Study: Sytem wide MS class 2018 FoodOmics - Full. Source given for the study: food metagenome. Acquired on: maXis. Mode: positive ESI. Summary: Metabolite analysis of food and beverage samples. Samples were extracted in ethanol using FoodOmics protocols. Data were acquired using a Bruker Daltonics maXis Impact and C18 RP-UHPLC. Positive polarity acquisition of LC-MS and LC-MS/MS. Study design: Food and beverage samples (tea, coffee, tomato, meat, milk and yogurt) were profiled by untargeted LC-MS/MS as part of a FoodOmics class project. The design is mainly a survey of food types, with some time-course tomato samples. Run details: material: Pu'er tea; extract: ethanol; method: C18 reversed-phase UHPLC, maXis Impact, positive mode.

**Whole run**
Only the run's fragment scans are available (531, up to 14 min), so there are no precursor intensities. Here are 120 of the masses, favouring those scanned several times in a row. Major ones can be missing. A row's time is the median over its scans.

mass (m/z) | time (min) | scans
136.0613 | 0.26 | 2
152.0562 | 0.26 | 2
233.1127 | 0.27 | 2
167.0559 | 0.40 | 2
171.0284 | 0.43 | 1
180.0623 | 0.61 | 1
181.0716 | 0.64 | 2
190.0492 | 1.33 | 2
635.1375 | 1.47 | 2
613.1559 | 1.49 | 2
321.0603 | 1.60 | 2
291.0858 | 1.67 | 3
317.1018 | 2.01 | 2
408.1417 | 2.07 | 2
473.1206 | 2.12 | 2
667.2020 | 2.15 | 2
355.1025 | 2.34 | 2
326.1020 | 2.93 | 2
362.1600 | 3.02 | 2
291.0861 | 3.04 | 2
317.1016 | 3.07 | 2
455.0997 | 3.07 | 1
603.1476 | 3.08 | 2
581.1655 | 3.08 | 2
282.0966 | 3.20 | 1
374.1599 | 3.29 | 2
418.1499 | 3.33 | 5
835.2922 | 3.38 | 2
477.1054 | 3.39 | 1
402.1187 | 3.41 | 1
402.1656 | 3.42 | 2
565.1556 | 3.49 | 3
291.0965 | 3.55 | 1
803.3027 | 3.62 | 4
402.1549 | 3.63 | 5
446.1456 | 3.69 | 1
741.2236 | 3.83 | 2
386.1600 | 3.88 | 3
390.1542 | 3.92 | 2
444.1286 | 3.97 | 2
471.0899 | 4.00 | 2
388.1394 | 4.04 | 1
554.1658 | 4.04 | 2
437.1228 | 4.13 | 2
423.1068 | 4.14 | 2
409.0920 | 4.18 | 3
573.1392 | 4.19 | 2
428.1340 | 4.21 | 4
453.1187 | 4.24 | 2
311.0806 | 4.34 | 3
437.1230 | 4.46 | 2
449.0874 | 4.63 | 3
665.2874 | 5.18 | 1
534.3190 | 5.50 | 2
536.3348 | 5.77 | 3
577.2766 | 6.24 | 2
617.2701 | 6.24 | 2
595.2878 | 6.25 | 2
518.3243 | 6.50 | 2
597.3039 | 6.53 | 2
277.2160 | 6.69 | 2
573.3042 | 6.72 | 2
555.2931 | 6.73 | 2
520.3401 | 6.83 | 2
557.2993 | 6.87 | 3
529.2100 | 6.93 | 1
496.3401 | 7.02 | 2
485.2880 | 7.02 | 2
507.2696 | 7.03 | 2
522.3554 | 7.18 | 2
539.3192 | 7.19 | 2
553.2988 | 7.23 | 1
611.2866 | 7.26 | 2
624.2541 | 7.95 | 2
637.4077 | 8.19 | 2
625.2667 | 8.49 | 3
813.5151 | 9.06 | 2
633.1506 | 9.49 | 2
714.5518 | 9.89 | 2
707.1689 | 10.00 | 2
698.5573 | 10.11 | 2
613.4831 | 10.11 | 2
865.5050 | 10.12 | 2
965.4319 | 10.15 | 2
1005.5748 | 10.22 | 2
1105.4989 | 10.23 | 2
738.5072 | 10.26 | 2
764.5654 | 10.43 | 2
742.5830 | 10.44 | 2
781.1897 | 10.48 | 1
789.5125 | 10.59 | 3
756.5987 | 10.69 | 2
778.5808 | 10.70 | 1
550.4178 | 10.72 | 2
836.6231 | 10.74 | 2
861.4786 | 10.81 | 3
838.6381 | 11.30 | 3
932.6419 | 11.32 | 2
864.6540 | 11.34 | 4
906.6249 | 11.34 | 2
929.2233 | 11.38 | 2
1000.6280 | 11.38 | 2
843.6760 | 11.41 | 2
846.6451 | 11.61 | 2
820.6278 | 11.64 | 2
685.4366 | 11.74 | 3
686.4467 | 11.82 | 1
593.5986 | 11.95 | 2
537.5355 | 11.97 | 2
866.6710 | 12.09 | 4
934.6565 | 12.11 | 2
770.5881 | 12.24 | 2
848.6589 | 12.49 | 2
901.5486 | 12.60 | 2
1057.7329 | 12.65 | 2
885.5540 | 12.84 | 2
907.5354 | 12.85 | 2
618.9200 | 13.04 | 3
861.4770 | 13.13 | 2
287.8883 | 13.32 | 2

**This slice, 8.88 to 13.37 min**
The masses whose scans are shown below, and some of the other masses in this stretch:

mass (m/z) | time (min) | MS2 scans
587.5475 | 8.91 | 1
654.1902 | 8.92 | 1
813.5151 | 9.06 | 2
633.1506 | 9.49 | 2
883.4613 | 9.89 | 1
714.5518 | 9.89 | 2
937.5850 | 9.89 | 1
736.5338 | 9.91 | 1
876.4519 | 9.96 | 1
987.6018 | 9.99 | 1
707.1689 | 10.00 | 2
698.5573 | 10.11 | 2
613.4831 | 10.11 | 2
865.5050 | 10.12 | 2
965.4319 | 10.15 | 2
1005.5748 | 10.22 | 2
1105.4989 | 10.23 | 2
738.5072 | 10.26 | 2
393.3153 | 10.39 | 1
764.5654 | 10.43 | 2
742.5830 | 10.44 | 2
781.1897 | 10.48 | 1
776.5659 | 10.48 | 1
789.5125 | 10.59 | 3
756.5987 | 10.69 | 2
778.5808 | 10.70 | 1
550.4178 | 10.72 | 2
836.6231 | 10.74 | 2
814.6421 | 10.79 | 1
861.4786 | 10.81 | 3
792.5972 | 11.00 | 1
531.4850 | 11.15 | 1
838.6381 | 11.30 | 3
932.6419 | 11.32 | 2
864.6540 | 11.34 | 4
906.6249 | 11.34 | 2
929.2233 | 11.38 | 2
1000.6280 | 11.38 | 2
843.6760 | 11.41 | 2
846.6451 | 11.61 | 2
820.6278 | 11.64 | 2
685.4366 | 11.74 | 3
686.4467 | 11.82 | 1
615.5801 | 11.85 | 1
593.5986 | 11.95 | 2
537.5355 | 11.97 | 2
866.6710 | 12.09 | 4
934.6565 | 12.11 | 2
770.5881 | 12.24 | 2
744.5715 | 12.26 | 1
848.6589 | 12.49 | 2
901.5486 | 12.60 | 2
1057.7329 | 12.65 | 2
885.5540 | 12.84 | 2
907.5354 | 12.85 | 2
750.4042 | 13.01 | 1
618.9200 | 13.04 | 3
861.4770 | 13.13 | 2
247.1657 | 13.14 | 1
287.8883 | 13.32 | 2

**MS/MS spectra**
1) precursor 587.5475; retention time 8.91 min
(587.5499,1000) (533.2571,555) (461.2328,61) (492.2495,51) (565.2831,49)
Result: Composition C36H72N2NaO2+; not identified further. Another ion of the same compound would help confirm this.

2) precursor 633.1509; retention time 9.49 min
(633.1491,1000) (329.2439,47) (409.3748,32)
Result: Likely siloxane background ion. A better scan would help confirm this.

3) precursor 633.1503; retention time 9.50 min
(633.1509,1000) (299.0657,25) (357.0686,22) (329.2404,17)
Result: Likely siloxane background ion. A better scan would help confirm this.

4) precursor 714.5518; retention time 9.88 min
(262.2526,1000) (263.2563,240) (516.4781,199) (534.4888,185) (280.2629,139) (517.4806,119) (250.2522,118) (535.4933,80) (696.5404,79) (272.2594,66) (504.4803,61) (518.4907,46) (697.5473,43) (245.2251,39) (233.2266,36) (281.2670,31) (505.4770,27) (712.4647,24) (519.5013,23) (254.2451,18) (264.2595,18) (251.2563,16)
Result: Precursor loses C6H12O6 to 534.4888. Tentatively the lipid HexCer 34:2;O3 (C40H75NO9, [M+H]+).

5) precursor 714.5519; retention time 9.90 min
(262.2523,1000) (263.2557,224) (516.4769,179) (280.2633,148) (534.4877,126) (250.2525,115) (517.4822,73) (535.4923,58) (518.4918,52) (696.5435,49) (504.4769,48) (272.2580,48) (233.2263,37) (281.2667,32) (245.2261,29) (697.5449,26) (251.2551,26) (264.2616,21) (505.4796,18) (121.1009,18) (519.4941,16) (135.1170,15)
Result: Precursor loses C6H12O6 to 534.4877. Tentatively the lipid HexCer 34:2;O3 (C40H75NO9, [M+H]+).

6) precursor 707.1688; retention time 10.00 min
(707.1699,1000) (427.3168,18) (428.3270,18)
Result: Likely siloxane background ion. A better scan would help confirm this.

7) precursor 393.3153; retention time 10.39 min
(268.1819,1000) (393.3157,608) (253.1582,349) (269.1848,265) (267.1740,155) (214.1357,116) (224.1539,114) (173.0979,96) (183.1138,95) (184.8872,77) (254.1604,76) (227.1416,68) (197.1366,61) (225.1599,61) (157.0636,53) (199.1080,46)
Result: Tentative formulas, best first: C28H41O+, score 0.80.

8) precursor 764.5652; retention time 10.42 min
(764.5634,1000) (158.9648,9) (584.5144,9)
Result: Composition C42H79NNaO9+; not identified further. Another ion of the same compound would help confirm this.

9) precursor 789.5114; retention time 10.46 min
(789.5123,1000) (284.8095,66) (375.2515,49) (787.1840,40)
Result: Tentative composition C45H73O11+. A better scan would help confirm this.

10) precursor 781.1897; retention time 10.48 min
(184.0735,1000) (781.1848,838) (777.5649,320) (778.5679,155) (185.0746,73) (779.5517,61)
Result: Likely siloxane background ion. A better scan would help confirm this.

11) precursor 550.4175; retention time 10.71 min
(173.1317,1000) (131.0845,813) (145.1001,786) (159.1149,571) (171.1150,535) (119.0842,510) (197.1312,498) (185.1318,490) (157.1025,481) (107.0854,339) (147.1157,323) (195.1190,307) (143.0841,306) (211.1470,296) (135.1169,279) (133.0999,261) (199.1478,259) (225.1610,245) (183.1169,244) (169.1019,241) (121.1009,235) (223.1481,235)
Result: By mass alone: 173.1317 C13H17+, 169.1019 C13H13+, 135.1169 C10H15+, 121.1009 C9H13+, 107.0854 C8H11+.

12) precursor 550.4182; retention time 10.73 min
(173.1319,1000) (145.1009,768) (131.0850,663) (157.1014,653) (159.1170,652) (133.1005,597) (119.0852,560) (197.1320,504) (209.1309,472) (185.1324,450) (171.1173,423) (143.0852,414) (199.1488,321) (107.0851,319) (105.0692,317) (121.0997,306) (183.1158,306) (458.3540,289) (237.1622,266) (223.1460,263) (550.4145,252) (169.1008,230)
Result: By mass alone: 173.1319 C13H17+, 159.1170 C12H15+, 157.1014 C12H13+, 145.1009 C11H13+, 131.0850 C10H11+.

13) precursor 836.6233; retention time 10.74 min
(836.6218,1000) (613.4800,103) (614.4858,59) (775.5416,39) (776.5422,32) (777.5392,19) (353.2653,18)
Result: Likely the lipid HexCer 40:2;O4 (C46H87NO10, [M+Na]+). Another ion of the same compound would help confirm this.

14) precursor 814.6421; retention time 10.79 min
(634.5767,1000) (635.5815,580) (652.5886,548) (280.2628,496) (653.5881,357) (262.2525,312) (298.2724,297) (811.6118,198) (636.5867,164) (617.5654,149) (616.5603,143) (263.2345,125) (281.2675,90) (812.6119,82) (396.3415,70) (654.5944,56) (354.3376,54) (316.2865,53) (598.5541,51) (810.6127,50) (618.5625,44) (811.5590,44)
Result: Comes out with scan 13, and the two masses fit one molecule, C46H87NO10, as [M+Na]+ there and [M+H]+ here. Precursor loses C6H10O5 to 652.5886, C6H12O6 to 634.5767. Tentatively the lipid HexCer 40:2;O4 (C46H87NO10, [M+H]+).

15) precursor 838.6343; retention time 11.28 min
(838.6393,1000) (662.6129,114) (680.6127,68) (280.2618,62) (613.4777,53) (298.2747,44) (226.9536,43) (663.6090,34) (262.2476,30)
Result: Tentative composition C46H89NNaO10+.

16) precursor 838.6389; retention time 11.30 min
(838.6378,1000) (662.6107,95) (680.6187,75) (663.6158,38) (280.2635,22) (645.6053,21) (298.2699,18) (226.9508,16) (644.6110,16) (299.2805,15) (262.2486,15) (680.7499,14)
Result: Tentatively the lipid HexCer 40:1;O4 (C46H89NO10, [M+Na]+). Another ion of the same compound would help confirm this.

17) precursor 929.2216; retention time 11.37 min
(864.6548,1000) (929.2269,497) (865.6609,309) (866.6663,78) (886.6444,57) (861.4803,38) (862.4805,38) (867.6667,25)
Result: Likely siloxane background ion. A better scan would help confirm this.

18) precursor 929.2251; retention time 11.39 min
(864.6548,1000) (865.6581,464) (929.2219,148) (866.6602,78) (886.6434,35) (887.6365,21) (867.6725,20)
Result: Likely siloxane background ion. A better scan would help confirm this.

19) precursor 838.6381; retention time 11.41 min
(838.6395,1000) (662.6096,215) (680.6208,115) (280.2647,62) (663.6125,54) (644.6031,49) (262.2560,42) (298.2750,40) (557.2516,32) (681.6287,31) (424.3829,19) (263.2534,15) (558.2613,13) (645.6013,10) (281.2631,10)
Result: Tentatively the lipid HexCer 40:1;O4 (C46H89NO10, [M+Na]+). Another ion of the same compound would help confirm this.

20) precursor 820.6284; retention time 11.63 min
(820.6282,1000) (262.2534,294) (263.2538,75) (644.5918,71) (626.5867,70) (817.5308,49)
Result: Precursor loses C6H8O6 to 644.5918. Tentative composition C48H86NO9+.

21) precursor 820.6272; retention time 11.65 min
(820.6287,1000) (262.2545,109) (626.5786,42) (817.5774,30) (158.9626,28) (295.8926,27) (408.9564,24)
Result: Tentative composition C46H87NNaO9+. A better scan would help confirm this.

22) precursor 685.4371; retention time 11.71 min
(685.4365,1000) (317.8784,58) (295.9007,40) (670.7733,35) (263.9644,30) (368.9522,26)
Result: Composition C42H63NaO4P+; not identified further. Another ion of the same compound would help confirm this.

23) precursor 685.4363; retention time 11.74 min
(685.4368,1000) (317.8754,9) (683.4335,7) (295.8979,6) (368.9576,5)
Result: Composition C42H63NaO4P+; not identified further. Another ion of the same compound would help confirm this.

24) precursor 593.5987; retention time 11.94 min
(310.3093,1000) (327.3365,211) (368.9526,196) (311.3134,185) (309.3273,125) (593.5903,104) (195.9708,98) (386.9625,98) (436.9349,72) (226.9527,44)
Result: Likely CCCCCCCCCCCCCCCCCC(=O)NCCNC(=O)CCCCCCCCCCCCCCCCC or a close isomer (C38H76N2O2, [M+H]+).

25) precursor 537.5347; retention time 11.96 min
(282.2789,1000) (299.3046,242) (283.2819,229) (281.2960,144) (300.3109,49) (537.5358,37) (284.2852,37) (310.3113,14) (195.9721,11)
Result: Tentatively N-[2-(hexadecanoylamino)ethyl]hexadecanamide, CCCCCCCCCCCCCCCC(=O)NCCNC(=O)CCCCCCCCCCCCCCC or a related isomer (C34H68N2O2, [M+H]+). Likely class: Fatty Acyls.

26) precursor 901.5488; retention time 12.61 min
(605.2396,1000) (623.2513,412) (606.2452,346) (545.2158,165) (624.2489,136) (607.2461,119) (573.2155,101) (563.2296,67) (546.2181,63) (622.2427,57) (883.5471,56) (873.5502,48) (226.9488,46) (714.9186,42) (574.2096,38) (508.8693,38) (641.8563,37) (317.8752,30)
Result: Tentatively C=Cc1c(C)c2cc3nc(c4c5[nH]c(cc6nc(cc1[nH]2)C(C=O)=C6CC)c(C)c5C(=O)C4(O)C(=O)OC)C(CCC(=O)OCC=C(C)CCCC(C)CCCC(C)CCCC(C)C)C3C or a related isomer (C55H72N4O7, [M+H]+). Likely class: Tetrapyrroles and derivatives.

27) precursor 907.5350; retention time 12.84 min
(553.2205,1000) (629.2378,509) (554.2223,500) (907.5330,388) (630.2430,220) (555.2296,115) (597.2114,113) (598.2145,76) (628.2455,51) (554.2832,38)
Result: Tentative composition C55H72N4NaO6+.
Ranked candidates for C55H72N4O6 [M+Na]+: Pheophytin-b, C=Cc1c(C)c2cc3nc(c4c5[nH]c(cc6nc(cc1[nH]2)C(C=O)=C6CC)c(C)c5C(=O)C4C(=O)OC)C(CCC(=O)OCC=C(C)CCCC(C)CCCC(C)CCCC(C)C)C3C, p=0.13; something else, p=0.87

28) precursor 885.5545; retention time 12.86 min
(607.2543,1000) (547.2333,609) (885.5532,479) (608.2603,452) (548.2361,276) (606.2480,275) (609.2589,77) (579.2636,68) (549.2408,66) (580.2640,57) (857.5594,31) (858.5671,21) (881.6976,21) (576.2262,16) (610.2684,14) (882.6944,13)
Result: Ion C55H73N4O6+, likely [M+H]+ of C55H72N4O6; structure open. Likely class: Tetrapyrroles and derivatives.

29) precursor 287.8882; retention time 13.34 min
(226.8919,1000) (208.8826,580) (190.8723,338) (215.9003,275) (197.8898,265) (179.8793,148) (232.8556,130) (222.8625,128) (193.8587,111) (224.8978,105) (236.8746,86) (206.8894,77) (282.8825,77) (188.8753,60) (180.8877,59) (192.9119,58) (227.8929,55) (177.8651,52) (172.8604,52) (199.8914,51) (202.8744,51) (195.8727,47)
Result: Likely inorganic or metal-containing ion.

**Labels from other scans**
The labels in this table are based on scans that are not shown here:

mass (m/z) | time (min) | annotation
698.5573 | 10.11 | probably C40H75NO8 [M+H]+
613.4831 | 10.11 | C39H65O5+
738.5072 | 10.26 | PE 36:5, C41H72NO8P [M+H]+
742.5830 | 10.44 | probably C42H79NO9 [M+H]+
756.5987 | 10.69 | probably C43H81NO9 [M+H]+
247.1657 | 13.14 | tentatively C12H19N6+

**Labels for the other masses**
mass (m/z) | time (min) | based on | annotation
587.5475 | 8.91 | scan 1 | probably C36H72N2NaO2+
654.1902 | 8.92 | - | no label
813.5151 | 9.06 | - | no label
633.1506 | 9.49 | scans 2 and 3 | probably a siloxane background ion
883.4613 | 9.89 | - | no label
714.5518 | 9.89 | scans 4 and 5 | tentatively HexCer 34:2;O3, C40H75NO9 [M+H]+
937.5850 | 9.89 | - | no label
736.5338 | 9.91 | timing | probably [M+Na]+ of the molecule that gives 714.5518 (tentatively HexCer 34:2;O3)
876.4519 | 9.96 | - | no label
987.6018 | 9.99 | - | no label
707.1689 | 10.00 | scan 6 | probably a siloxane background ion
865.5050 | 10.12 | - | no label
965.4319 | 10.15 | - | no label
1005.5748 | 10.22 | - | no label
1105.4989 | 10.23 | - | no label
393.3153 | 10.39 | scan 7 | no label
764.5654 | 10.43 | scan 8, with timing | probably [M+Na]+ of the molecule that gives 742.5830 (C42H79NO9)
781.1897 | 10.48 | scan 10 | probably a siloxane background ion
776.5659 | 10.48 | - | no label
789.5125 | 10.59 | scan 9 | tentatively C45H73O11+
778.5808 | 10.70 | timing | probably [M+Na]+ of the molecule that gives 756.5987 (C43H81NO9)
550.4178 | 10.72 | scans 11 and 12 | no label
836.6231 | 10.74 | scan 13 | likely HexCer 40:2;O4, C46H87NO10 [M+Na]+
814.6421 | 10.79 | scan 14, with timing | probably [M+H]+ of the molecule that gives 836.6231 (likely HexCer 40:2;O4)
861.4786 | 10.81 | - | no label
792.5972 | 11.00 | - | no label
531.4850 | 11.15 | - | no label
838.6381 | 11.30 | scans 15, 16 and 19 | tentatively HexCer 40:1;O4, C46H89NO10 [M+Na]+
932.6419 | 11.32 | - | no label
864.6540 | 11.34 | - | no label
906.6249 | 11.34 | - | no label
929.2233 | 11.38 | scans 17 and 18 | probably a siloxane background ion
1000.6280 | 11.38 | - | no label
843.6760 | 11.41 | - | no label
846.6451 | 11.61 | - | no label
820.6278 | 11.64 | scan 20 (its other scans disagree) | tentatively C48H86NO9+
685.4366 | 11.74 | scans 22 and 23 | probably C42H63NaO4P+
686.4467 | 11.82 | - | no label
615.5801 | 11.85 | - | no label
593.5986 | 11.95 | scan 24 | likely CCCCCCCCCCCCCCCCCC(=O)NCCNC(=O)CCCCCCCCCCCCCCCCC or an isomer, C38H76N2O2 [M+H]+, usually a lab contaminant
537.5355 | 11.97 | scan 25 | tentatively N-[2-(hexadecanoylamino)ethyl]hexadecanamide or an isomer, C34H68N2O2 [M+H]+, usually a lab contaminant
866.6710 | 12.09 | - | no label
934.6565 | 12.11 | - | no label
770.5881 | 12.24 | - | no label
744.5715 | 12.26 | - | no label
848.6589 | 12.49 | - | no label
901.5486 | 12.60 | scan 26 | tentatively C=Cc1c(C)c2cc3nc(c4c5[nH]c(cc6nc(cc1[nH]2)C(C=O)=C6CC)c(C)c5C(=O)C4(O)C(=O)OC)C(CCC(=O)OCC=C(C)CCCC(C)CCCC(C)CCCC(C)C)C3C or an isomer, C55H72N4O7 [M+H]+
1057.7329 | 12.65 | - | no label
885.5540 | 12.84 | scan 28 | probably C55H72N4O6 [M+H]+
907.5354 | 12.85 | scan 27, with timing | probably [M+Na]+ of the molecule that gives 885.5540 (C55H72N4O6)
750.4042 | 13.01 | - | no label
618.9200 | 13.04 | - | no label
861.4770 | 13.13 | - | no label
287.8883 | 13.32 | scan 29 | probably an inorganic or metal-containing ion

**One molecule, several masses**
- At 9.89 min, 2 masses probably come from one molecule, tentatively HexCer 34:2;O3 (C40H75NO9): 714.5518 [M+H]+ and 736.5338 [M+Na]+.
- At 10.44 min, 2 masses probably come from one molecule, C42H79NO9: 742.5830 [M+H]+ and 764.5654 [M+Na]+.
- At 10.69 min, 2 masses probably come from one molecule, C43H81NO9: 756.5987 [M+H]+ and 778.5808 [M+Na]+.
- At 10.74 min, 2 masses probably come from one molecule, likely HexCer 40:2;O4 (C46H87NO10): 836.6231 [M+Na]+ and 814.6421 [M+H]+.
- At 12.84 min, 2 masses probably come from one molecule, C55H72N4O6: 885.5540 [M+H]+ and 907.5354 [M+Na]+.